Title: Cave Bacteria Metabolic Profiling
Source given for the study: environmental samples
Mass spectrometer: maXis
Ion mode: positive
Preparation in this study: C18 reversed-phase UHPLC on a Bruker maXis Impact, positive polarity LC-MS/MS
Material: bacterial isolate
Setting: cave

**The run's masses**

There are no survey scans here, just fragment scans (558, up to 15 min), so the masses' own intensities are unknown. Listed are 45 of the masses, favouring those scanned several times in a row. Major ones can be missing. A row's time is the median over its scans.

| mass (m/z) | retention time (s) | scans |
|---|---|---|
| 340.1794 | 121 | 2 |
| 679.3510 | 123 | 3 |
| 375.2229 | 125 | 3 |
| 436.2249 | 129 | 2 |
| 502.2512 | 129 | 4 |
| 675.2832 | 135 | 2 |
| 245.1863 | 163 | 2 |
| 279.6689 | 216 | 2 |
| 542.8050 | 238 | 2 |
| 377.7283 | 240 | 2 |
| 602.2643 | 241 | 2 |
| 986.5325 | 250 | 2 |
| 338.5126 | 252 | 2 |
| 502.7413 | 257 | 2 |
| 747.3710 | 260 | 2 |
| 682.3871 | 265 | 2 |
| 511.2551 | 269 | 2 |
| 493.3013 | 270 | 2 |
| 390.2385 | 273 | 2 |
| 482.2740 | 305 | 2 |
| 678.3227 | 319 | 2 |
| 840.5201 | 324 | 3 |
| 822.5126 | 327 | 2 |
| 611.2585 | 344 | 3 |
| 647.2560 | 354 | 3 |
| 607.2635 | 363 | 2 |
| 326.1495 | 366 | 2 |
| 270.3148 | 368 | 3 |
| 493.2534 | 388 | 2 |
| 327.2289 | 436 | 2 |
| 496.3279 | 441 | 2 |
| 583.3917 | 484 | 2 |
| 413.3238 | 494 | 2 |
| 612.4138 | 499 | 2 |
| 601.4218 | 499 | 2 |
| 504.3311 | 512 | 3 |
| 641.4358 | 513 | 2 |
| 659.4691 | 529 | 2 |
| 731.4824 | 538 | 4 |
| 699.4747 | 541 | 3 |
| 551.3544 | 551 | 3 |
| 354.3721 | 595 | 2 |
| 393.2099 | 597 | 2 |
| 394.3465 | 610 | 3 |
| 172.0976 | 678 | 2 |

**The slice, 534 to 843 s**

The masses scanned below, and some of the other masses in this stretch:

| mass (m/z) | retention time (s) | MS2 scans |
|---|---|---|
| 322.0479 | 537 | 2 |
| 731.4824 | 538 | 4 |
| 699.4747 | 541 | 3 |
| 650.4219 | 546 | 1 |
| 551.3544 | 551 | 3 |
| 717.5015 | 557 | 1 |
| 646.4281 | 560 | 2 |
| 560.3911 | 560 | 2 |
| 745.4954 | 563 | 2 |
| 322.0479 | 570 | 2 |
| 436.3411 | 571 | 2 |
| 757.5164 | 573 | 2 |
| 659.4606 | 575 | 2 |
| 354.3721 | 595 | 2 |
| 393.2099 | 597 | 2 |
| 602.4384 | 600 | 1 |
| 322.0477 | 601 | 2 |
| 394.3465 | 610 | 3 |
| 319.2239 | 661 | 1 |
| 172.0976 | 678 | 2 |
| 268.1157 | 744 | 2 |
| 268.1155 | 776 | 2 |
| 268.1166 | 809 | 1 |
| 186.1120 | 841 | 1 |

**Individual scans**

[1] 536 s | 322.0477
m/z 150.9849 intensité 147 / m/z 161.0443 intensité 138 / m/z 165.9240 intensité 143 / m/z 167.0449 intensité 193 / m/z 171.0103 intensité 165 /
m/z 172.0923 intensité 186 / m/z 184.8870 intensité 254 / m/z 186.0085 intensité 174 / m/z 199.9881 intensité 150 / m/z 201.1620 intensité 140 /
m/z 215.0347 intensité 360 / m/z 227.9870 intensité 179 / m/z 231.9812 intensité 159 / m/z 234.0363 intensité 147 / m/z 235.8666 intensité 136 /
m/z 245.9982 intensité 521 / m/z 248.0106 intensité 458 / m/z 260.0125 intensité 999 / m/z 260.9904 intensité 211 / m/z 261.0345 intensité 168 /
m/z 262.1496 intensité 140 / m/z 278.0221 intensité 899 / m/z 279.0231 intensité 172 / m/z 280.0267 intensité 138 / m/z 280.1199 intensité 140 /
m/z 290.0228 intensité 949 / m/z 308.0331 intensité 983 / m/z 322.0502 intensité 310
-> Ranked ion formulas (unconfirmed): C13H12N3O5S+ 0.21. Mass differences fit CH4O to 290.0228.

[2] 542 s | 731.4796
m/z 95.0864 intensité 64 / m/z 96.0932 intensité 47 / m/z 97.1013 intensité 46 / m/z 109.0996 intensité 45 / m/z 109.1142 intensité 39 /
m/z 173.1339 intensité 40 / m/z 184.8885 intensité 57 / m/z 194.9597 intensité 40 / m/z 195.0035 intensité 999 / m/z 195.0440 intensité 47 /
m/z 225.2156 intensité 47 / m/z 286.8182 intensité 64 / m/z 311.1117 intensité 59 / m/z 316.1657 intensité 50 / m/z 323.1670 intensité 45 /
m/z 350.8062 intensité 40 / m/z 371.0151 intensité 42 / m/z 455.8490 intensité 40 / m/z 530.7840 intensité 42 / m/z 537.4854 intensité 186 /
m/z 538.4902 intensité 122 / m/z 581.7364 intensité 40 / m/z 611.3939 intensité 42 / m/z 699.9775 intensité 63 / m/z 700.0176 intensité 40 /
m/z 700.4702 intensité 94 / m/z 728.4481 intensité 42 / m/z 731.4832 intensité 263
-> Ion formula probably C37H73NaO10P+.
Annotated peaks:
- 731.4832 = precursor
- 173.1339 = C13H17+
- 97.1013 = C7H13+
- 95.0864 = C7H11+

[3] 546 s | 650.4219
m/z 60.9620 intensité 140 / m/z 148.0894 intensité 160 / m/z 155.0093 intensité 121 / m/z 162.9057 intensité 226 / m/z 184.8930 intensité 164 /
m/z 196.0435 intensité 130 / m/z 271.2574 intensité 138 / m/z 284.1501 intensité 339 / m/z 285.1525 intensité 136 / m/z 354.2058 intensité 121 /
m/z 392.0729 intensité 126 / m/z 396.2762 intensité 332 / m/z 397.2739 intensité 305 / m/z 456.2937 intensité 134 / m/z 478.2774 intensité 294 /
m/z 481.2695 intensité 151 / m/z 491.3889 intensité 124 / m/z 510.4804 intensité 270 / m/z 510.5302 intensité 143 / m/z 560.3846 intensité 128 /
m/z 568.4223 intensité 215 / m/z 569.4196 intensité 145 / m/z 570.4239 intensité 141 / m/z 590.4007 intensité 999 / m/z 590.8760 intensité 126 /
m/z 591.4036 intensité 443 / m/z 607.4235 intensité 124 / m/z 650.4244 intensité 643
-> Likely formula C34H61NO9 ([M+Na]+, ion C34H61NNaO9+). This scan alone may not settle the call.
Annotated peaks:
- 650.4244 = precursor
- 607.4235 = C33H60NaO8+ (HNCO lost)
- 590.4007 = C32H57NNaO7+ (C2H4O2 lost)
- 560.3846 = C29H54NO9+ (C5H7Na lost)
- 478.2774 = C24H41NNaO7+
- 397.2739 = C24H38NaO3+
- 196.0435 = C5H10NO7+

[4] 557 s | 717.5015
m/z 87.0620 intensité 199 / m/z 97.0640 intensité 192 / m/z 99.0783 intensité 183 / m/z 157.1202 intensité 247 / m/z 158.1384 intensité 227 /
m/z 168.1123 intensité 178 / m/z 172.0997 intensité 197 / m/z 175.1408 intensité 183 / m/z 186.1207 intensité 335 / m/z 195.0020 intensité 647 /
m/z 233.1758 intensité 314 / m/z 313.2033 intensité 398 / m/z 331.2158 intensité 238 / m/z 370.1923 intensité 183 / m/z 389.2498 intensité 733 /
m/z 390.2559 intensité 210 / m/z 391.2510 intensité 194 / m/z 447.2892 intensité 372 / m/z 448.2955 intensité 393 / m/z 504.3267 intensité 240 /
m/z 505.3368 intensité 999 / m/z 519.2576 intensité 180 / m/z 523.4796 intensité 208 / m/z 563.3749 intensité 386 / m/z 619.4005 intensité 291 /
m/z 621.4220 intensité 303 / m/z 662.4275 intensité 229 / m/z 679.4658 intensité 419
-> Ion formula probably C39H74O9P+. This scan alone may not settle the call.

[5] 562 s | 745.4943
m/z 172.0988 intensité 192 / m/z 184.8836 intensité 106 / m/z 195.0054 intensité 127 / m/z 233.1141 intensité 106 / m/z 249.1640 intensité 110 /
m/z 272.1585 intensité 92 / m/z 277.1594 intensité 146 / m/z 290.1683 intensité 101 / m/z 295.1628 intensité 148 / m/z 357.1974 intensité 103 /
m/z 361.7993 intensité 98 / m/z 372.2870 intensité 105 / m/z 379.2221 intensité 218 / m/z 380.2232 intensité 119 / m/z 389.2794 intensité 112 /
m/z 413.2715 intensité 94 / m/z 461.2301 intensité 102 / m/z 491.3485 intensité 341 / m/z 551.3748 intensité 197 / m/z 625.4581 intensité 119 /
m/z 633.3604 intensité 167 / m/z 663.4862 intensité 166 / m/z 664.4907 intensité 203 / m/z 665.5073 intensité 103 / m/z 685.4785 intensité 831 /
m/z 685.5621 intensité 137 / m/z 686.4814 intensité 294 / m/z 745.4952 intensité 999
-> Ion formula probably C38H75NaO10P+.
Annotated peaks:
- 745.4952 = precursor
- 685.4785 = C36H71NaO8P+ (C2H4O2 lost)
- 665.5073 = C36H74O8P+ (C2HNaO2 lost)
- 461.2301 = C20H39NaO8P+

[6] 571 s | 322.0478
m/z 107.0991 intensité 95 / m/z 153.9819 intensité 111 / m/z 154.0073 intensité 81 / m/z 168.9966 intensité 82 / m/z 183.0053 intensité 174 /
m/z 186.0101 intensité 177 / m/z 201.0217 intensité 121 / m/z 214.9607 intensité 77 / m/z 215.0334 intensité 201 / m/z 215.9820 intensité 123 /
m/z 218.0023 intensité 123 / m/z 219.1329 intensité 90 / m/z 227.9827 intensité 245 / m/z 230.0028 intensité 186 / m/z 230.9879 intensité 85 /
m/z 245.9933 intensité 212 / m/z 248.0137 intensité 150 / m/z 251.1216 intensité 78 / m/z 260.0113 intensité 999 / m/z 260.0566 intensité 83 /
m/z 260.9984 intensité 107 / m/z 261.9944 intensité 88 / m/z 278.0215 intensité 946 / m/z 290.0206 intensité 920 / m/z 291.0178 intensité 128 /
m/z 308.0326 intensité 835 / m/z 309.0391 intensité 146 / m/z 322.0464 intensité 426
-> Ranked ion formulas (unconfirmed): C13H12N3O5S+ 0.44; C15H13ClNO5+ 0.08. Mass differences fit CH4O to 290.0206.

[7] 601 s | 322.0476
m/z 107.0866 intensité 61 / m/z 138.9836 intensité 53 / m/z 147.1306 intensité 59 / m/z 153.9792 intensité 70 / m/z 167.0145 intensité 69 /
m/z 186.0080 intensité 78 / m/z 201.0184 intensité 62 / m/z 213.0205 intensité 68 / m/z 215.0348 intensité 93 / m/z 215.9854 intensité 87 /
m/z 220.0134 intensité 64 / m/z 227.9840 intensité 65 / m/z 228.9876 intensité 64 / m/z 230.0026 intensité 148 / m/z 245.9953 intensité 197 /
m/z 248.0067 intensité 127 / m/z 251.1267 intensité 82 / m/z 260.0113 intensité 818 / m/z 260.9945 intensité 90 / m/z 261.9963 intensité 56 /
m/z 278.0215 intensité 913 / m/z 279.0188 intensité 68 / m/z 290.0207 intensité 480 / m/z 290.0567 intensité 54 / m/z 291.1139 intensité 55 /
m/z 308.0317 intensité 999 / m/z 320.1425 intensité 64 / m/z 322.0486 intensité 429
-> Mass differences fit CH4O to 290.0207. By mass alone: 107.0866 C8H11+.

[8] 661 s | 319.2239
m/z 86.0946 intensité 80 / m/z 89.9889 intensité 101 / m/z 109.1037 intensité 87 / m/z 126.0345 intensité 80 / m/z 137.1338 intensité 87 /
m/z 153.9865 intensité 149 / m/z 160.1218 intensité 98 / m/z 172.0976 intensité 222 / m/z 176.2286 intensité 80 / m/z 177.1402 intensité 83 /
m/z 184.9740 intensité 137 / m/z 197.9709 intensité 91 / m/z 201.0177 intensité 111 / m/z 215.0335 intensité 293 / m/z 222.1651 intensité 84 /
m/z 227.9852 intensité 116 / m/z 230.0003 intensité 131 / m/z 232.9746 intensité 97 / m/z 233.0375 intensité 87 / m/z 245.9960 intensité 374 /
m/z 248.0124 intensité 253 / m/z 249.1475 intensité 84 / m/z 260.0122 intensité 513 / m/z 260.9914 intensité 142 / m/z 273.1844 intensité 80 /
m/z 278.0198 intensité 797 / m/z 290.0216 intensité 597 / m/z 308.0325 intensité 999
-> By mass alone: 137.1338 C10H17+, 86.0946 C5H12N+.

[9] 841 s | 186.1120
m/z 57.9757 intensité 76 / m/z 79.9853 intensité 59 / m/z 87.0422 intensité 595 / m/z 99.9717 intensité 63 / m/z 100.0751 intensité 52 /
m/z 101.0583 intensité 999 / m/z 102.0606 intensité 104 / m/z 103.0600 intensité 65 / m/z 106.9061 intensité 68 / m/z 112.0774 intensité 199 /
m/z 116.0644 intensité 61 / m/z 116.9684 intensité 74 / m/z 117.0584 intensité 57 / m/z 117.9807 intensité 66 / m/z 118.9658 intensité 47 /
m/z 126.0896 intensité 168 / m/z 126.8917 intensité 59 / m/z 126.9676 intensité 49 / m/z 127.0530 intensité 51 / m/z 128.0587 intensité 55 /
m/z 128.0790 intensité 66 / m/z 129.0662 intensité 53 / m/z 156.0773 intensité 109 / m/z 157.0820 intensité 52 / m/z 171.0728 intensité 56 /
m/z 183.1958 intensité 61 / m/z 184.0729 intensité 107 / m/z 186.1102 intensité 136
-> Likely formula C9H15NO3 ([M+H]+, ion C9H16NO3+).
Annotated peaks:
- 126.0896 = C7H12NO+ (C2H4O2 lost)
- 112.0774 = C6H10NO+ (C3H6O2 lost)
- 101.0583 = C5H9O2+ (C4H7NO lost)
- 100.0751 = C5H10NO+ (C4H6O2 lost)
- 87.0422 = C4H7O2+ (C5H9NO lost)

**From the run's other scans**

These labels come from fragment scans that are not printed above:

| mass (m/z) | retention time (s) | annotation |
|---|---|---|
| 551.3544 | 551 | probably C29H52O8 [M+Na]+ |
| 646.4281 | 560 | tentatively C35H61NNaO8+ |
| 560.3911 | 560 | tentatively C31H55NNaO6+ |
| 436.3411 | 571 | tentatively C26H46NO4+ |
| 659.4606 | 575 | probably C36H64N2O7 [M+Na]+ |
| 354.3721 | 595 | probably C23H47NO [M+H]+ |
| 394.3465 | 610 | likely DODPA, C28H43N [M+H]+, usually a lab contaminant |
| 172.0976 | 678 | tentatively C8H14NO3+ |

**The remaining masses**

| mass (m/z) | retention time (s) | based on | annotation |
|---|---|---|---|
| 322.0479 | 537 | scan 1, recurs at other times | no label (perhaps background, or a peak's tail) |
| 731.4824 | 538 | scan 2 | tentatively C37H73NaO10P+ |
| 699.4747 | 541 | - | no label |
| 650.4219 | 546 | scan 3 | probably C34H61NO9 [M+Na]+ |
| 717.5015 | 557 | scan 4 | tentatively C39H74O9P+ |
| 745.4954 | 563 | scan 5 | tentatively C38H75NaO10P+ |
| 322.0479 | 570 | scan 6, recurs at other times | no label (perhaps background, or a peak's tail) |
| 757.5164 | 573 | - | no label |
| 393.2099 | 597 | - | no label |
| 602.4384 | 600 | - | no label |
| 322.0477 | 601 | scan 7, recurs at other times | no label (perhaps background, or a peak's tail) |
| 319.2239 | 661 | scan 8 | no label |
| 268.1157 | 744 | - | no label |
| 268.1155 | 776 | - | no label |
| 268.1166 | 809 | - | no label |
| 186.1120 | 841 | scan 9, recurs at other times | probably C9H15NO3 [M+H]+ (perhaps background, or a peak's tail) |